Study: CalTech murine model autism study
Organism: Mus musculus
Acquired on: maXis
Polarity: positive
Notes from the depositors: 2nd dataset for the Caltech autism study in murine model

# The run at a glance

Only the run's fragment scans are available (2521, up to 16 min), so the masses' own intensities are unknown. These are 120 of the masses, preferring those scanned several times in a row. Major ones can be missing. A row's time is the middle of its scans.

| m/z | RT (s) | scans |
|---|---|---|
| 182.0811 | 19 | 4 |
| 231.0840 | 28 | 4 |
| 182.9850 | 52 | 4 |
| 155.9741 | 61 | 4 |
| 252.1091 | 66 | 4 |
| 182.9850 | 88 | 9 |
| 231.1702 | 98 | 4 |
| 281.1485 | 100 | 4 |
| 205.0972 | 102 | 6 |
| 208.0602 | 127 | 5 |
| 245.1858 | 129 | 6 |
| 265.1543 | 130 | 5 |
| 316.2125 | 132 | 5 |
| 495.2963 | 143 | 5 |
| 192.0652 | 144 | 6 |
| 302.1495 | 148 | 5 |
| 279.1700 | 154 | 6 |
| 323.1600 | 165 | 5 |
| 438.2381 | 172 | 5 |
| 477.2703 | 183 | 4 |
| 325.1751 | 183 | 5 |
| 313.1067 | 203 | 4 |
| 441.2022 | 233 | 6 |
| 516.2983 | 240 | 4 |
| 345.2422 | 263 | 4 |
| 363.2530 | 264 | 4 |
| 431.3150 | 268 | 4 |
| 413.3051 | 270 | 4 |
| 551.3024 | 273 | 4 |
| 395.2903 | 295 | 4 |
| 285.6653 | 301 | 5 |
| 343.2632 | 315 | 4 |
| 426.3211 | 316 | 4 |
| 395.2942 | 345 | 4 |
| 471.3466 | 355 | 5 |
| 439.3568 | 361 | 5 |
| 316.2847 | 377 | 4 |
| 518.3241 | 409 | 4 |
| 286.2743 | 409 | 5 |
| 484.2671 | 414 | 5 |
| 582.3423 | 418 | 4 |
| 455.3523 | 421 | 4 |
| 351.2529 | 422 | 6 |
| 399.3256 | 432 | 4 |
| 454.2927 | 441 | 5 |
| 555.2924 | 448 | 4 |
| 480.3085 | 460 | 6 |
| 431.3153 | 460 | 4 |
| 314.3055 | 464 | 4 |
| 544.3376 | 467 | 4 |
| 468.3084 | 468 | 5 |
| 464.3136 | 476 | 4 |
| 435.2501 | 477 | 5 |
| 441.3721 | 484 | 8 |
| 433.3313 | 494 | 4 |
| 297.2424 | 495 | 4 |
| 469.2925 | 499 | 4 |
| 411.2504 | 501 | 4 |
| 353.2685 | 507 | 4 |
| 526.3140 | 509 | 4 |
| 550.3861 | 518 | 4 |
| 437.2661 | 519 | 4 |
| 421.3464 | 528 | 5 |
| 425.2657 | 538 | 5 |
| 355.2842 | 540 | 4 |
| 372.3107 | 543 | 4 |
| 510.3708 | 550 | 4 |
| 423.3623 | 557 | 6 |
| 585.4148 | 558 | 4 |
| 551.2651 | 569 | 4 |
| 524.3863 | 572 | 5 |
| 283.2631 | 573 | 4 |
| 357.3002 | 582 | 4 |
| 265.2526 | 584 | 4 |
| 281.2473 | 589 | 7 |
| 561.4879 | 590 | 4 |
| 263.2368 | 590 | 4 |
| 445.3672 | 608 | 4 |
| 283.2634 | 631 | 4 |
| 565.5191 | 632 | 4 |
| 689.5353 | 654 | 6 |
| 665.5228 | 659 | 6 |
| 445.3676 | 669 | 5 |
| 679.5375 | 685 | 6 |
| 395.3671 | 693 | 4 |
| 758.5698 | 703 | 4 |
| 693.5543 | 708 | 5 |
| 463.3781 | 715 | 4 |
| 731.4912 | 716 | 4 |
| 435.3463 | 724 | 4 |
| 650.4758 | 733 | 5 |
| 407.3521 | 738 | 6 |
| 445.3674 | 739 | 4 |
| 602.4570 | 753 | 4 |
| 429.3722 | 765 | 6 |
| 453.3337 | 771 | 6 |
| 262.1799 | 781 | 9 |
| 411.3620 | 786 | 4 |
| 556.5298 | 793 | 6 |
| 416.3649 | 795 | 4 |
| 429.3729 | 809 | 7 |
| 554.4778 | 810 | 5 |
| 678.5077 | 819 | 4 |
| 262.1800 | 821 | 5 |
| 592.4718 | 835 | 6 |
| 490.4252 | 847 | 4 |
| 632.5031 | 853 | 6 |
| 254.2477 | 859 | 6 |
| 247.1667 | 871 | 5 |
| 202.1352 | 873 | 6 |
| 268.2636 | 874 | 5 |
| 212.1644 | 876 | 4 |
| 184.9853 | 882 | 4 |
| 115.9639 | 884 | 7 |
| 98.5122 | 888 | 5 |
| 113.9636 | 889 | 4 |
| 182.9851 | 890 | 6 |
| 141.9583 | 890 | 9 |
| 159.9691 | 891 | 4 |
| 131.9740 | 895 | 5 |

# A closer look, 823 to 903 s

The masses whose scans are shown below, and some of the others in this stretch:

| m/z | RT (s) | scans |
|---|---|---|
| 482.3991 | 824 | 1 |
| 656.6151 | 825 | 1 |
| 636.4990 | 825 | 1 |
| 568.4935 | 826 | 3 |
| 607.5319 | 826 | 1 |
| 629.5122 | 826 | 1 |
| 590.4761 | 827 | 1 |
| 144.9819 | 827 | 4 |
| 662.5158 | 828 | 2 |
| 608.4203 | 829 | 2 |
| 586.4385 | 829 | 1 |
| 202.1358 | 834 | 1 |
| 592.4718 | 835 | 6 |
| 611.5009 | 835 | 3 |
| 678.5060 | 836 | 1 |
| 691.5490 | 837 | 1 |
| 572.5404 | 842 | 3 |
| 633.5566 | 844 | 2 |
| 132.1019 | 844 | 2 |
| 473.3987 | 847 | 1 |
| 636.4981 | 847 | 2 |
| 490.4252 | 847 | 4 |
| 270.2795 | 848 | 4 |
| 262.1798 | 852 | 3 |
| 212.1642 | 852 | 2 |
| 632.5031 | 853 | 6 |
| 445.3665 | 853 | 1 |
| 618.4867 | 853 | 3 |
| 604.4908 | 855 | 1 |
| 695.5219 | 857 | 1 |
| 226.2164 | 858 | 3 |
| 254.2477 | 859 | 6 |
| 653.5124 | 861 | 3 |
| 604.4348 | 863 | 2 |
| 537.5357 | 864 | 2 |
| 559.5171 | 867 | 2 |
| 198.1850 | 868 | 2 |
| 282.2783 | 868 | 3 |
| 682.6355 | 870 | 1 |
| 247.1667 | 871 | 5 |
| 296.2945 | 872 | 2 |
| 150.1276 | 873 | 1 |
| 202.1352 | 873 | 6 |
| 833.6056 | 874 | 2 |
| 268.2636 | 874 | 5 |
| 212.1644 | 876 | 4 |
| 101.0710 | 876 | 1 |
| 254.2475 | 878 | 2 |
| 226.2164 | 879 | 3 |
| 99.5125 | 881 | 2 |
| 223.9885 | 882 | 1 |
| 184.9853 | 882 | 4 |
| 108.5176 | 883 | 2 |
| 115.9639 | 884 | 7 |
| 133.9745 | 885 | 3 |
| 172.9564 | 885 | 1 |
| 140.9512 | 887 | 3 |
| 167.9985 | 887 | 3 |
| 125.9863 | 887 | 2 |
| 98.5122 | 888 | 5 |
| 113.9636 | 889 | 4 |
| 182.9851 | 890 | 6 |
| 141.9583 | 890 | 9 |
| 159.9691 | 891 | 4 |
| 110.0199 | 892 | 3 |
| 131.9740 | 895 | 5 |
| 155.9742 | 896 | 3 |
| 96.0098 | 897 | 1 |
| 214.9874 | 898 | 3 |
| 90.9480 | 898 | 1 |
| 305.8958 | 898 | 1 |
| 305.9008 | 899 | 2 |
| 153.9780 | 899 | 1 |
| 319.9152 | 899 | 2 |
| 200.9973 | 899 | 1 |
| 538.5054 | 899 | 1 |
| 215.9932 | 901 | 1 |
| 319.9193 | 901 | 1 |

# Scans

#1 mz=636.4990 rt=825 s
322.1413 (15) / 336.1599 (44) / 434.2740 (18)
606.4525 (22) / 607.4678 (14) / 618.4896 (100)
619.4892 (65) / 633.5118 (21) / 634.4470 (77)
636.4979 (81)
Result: Best ion formula, uncertain: C41H66NO4+.

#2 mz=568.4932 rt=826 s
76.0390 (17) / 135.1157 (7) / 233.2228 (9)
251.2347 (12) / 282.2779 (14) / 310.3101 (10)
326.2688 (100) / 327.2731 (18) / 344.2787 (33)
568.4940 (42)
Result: [M+H]+ of C34H65NO5; a weak lead is CC(C)CCCCCCCCCCCC(=O)OC(CCCCCCCCCCCC(C)C)CC(=O)NCC(=O)O or something close to it. (p = 0.57). Likely class: Carboxylic acids and derivatives.
Peak assignments:
  76.0390 C2H6NO2+
  135.1157 C10H15+
  282.2779 C18H36NO+
  310.3101 C20H40NO+
  326.2688 C19H36NO3+
  344.2787 C19H38NO4+
  568.4940 C34H66NO5+ (precursor)

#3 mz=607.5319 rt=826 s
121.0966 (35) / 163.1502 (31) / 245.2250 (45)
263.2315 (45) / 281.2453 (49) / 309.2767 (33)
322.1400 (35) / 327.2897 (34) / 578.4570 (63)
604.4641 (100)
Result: By mass alone: 121.0966 C4H13N2O2+. No formula scored well. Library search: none.

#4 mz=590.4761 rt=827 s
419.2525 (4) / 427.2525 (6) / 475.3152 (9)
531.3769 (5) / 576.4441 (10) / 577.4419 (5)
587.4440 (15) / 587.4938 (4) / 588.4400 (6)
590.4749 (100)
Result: Elutes with scan 2, and the two masses fit one molecule, C34H65NO5, as [M+H]+ there and [M+Na]+ here. That would make the ion C34H65NNaO5+.

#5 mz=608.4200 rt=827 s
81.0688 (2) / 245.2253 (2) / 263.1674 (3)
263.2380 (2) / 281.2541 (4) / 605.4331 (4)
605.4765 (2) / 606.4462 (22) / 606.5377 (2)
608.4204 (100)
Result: Best ion formula, uncertain: C36H60NNaO3P+. Another ion of the same compound would help confirm this.

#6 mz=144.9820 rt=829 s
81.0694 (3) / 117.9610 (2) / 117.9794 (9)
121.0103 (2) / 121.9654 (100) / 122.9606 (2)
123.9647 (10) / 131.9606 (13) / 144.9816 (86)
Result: Likely inorganic or metal-containing ion. (p = 0.80)

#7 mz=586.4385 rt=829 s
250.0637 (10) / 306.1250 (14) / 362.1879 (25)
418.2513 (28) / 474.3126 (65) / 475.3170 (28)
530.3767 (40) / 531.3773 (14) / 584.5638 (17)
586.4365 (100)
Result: Ion C36H61NO3P+, likely [M+H]+ of C36H60NO3P; structure open. (p = 0.80). Likely class: Benzene and substituted derivatives.
Structure candidates for C36H60NO3P [M+H]+, most likely first:
  CCCCN(CCCC)P(=O)(Oc1ccc(C(C)(C)C)cc1C(C)(C)C)Oc1ccc(C(C)(C)C)cc1C(C)(C)C (in silico), p=11%
  CC(C)(C)c1cc(C(C)(C)C)c(OP(N)(=O)Oc2c(C(C)(C)C)cc(C(C)(C)C)cc2C(C)(C)C)c(C(C)(C)C)c1 (in silico), p=3%
  something else, p=86%
Peak assignments:
  306.1250 C16H21NO3P+
  362.1879 C20H29NO3P+
  418.2513 C24H37NO3P+ loss of C12H24
  474.3126 C28H45NO3P+ loss of C8H16
  530.3767 C32H53NO3P+ loss of C4H8
  586.4365 C36H61NO3P+ (precursor)

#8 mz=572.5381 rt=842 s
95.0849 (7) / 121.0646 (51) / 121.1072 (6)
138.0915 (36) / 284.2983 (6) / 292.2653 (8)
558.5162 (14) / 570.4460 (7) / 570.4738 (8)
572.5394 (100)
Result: Likely N-[2-(4-hydroxyphenyl)ethyl]triacontanamide, CCCCCCCCCCCCCCCCCCCCCCCCCCCCCC(=O)NCCc1ccc(O)cc1 or a close isomer (C38H69NO2, [M+H]+). (p = 0.75).
Structure candidates for C38H69NO2 [M+H]+, most likely first:
  N-[2-(4-hydroxyphenyl)ethyl]triacontanamide, CCCCCCCCCCCCCCCCCCCCCCCCCCCCCC(=O)NCCc1ccc(O)cc1, p=19%
  something else, p=81%
Peak assignments:
  95.0849 C7H11+
  121.0646 C8H9O+
  138.0915 C8H12NO+
  572.5394 C38H70NO2+ (precursor)

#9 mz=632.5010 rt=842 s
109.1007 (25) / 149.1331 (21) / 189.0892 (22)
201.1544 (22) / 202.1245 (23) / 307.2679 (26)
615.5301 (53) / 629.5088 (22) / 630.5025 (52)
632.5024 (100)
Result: By mass alone: 109.1007 C8H13+. No formula scored well. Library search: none.

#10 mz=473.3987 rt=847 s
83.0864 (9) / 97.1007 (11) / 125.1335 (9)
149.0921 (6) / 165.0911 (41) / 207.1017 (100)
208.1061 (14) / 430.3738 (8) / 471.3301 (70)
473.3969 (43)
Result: [M+H]+ of C31H52O3; a weak lead is alpha-TOCHOPHERYL ACETATE, CC(=O)Oc1c(C)c(C)c2c(c1C)CCC(C)(CCCC(C)CCCC(C)CCCC(C)C)O2 or something close to it. (p = 0.63). Likely class: Prenol lipids. A better scan would help confirm this.
Peak assignments:
  97.1007 C7H13+
  165.0911 C10H13O2+
  207.1017 C12H15O3+
  473.3969 C31H53O3+ (precursor)

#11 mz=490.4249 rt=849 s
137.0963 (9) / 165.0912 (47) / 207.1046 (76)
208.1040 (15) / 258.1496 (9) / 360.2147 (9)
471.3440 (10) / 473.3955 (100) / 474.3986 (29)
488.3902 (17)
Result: Elutes with scan 10, and the two masses fit one molecule, C31H52O3, as [M+H]+ there and [M+NH4]+ here. So this ion is probably C31H56NO3+.

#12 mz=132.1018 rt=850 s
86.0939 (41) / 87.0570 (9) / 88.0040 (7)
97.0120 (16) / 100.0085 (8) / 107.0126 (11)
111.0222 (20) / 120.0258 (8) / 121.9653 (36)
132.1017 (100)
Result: The ion is C6H14NO2+. A better scan would help confirm this.

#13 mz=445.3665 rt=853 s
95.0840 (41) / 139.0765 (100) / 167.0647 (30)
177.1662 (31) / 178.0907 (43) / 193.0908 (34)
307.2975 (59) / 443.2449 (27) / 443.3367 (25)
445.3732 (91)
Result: No formula scored well. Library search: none.

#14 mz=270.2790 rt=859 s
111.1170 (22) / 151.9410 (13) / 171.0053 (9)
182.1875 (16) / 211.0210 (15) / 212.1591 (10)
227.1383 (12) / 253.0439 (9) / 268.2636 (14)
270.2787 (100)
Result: Best ion formula, uncertain: C17H36NO+.

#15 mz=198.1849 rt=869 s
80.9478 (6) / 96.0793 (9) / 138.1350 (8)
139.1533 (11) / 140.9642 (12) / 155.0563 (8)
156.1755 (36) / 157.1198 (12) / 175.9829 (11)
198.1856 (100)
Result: Best ion formula, uncertain: C12H24NO+. A better scan would help confirm this.

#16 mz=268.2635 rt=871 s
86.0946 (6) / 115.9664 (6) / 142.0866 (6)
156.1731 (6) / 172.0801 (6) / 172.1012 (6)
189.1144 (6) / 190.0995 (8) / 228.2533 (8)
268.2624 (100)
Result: Best ion formula, uncertain: C17H34NO+. A better scan would help confirm this.

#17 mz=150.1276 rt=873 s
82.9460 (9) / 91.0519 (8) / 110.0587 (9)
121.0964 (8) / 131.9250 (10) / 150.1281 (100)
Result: The ion is C10H16N+.

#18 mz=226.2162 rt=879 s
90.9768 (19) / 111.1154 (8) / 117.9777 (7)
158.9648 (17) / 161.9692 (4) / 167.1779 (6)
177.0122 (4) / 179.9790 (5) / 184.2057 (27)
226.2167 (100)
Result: Ion C14H28NO+, likely [M+H]+ of C14H27NO; structure open.

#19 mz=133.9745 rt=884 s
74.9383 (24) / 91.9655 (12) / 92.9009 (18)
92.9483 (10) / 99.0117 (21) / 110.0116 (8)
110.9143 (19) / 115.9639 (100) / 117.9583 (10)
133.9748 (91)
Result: Likely inorganic or metal-containing ion. (p = 0.65)

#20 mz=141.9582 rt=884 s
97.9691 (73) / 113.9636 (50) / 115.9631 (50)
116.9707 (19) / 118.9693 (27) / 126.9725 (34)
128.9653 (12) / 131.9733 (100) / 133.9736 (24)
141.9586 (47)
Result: Likely inorganic or metal-containing ion. (p = 0.80)

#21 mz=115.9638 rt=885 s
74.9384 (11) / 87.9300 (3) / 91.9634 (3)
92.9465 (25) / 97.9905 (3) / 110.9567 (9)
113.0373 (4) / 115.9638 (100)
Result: Likely inorganic or metal-containing ion. (p = 0.80)

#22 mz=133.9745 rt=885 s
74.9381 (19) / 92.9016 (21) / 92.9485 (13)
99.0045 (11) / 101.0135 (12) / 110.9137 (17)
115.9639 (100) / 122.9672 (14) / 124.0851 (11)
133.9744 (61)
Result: Likely inorganic or metal-containing ion. (p = 0.65)

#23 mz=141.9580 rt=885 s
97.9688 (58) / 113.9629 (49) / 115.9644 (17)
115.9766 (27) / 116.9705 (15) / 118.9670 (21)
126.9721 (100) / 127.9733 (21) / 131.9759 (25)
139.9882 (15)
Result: Likely inorganic or metal-containing ion. (p = 0.80)

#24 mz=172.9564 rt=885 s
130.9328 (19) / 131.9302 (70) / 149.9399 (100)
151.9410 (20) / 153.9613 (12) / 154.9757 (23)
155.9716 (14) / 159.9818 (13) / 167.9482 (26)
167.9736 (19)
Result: Likely inorganic or metal-containing ion. (p = 0.65)

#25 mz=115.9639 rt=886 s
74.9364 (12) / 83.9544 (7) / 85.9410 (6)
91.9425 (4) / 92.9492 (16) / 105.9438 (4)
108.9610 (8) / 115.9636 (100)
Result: Likely inorganic or metal-containing ion. (p = 0.80)

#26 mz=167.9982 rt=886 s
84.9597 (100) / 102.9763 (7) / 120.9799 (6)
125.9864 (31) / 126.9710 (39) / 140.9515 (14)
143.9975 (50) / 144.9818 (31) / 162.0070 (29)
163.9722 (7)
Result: Likely inorganic or metal-containing ion. (p = 0.80)

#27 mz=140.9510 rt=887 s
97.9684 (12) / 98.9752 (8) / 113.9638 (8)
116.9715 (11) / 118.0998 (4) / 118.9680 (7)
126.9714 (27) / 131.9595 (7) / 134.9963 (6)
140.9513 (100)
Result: Likely inorganic or metal-containing ion. (p = 0.65)

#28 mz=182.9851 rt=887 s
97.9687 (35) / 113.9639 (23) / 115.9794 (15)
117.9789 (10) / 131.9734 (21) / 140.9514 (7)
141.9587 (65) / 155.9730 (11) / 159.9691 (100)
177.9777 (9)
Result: Likely inorganic or metal-containing ion. (p = 0.80)

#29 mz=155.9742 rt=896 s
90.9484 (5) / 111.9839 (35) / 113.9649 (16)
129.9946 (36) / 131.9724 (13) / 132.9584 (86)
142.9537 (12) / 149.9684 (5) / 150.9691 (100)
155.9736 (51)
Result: Likely inorganic or metal-containing ion. (p = 0.80)

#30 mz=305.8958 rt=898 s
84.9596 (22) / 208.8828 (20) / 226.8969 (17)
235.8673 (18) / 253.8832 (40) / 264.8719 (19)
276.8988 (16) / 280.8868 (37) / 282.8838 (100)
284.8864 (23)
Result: Likely inorganic or metal-containing ion. (p = 0.65)

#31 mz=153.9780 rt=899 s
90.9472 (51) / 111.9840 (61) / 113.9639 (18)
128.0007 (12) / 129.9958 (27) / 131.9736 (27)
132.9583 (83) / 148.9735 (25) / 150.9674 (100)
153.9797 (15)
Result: Likely inorganic or metal-containing ion. (p = 0.80)

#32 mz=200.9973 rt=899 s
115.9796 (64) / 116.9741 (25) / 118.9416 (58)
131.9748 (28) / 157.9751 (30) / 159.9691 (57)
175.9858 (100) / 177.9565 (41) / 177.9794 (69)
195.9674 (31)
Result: Likely inorganic or metal-containing ion. (p = 0.65)

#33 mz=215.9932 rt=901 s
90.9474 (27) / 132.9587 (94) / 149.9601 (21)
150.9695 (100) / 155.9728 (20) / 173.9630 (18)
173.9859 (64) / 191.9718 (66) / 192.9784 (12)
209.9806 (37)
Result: Likely inorganic or metal-containing ion. (p = 0.80)

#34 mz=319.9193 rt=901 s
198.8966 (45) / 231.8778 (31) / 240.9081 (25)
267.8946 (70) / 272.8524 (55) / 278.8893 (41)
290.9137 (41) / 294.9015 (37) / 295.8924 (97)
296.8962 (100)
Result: Likely inorganic or metal-containing ion. (p = 0.65)

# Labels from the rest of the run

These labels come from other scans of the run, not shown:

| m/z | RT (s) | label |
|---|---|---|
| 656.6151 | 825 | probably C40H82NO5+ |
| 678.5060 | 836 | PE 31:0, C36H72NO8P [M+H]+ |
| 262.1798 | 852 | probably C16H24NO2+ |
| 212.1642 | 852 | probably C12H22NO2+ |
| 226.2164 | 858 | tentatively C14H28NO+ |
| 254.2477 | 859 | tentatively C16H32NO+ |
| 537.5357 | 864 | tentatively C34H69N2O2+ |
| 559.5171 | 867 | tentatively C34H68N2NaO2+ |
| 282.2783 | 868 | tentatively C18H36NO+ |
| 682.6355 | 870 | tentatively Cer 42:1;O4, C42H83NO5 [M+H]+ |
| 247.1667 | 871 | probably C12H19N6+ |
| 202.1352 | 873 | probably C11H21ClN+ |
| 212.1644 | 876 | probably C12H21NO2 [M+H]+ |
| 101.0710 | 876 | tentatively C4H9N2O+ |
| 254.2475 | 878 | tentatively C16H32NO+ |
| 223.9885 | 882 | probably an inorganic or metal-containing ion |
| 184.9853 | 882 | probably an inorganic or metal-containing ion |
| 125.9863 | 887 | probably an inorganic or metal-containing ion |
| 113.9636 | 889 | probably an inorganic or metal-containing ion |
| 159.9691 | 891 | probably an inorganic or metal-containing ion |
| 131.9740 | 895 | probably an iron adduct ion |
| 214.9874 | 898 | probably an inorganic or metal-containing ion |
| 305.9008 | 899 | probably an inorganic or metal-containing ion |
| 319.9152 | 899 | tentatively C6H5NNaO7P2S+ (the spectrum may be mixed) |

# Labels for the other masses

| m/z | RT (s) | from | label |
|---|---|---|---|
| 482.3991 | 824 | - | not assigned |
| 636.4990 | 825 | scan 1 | tentatively C41H66NO4+ |
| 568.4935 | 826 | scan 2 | tentatively CC(C)CCCCCCCCCCCC(=O)OC(CCCCCCCCCCCC(C)C)CC(=O)NCC(=O)O or an isomer, C34H65NO5 [M+H]+ |
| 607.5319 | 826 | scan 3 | not assigned |
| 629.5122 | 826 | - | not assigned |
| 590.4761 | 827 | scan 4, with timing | probably [M+Na]+ of the molecule that gives 568.4935 (C34H65NO5) |
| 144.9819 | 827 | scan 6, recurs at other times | probably an inorganic or metal-containing ion (perhaps background, or a peak's tail) |
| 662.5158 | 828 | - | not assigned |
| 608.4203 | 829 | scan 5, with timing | probably [M+Na]+ of the molecule that gives 586.4385 (C36H60NO3P) |
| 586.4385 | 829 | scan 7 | probably C36H60NO3P [M+H]+ |
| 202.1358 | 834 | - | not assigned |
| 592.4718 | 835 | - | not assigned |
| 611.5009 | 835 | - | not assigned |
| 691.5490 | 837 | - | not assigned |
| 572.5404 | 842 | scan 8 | likely N-[2-(4-hydroxyphenyl)ethyl]triacontanamide or an isomer, C38H69NO2 [M+H]+ |
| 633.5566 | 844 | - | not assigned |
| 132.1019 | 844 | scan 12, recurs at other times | probably C6H14NO2+ (perhaps background, or a peak's tail) |
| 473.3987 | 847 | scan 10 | tentatively alpha-TOCHOPHERYL ACETATE or an isomer, C31H52O3 [M+H]+ |
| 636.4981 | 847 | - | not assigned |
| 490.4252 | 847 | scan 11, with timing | probably [M+NH4]+ of the molecule that gives 473.3987 (tentatively alpha-TOCHOPHERYL ACETATE or an isomer) |
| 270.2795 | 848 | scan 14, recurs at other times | tentatively C17H36NO+ (perhaps background, or a peak's tail) |
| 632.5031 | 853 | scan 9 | not assigned |
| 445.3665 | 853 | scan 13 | not assigned |
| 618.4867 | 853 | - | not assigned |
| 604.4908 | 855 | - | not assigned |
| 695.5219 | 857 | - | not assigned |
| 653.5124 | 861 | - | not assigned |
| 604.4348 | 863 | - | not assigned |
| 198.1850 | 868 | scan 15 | tentatively C12H24NO+ |
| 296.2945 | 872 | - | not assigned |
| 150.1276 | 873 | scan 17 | probably C10H16N+ |
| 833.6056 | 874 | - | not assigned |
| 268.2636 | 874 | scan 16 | tentatively C17H34NO+ |
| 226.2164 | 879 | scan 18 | probably C14H27NO [M+H]+ |
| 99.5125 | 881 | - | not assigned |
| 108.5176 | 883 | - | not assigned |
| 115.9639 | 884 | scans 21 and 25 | probably an inorganic or metal-containing ion |
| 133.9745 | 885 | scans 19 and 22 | probably an inorganic or metal-containing ion |
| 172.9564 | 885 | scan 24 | probably an inorganic or metal-containing ion |
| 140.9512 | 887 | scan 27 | probably an inorganic or metal-containing ion |
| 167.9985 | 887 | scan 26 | probably an inorganic or metal-containing ion |
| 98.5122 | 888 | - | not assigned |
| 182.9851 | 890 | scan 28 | probably an inorganic or metal-containing ion |
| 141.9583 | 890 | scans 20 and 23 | probably an inorganic or metal-containing ion |
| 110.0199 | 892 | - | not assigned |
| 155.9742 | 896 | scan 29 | probably an inorganic or metal-containing ion |
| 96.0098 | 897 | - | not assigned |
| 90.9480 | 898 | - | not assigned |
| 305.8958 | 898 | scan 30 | probably an inorganic or metal-containing ion |
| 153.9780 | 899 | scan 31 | probably an inorganic or metal-containing ion |
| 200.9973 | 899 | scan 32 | probably an inorganic or metal-containing ion |
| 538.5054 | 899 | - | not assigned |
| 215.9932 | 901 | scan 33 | probably an inorganic or metal-containing ion |
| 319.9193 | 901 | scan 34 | probably an inorganic or metal-containing ion |

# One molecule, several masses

- At 826 s, 2 masses probably come from one molecule, tentatively CC(C)CCCCCCCCCCCC(=O)OC(CCCCCCCCCCCC(C)C)CC(=O)NCC(=O)O or an isomer (C34H65NO5): 568.4935 [M+H]+ and 590.4761 [M+Na]+.
- At 829 s, 2 masses probably come from one molecule, C36H60NO3P: 586.4385 [M+H]+ and 608.4203 [M+Na]+.
- At 847 s, 2 masses probably come from one molecule, tentatively alpha-TOCHOPHERYL ACETATE or an isomer (C31H52O3): 473.3987 [M+H]+ and 490.4252 [M+NH4]+.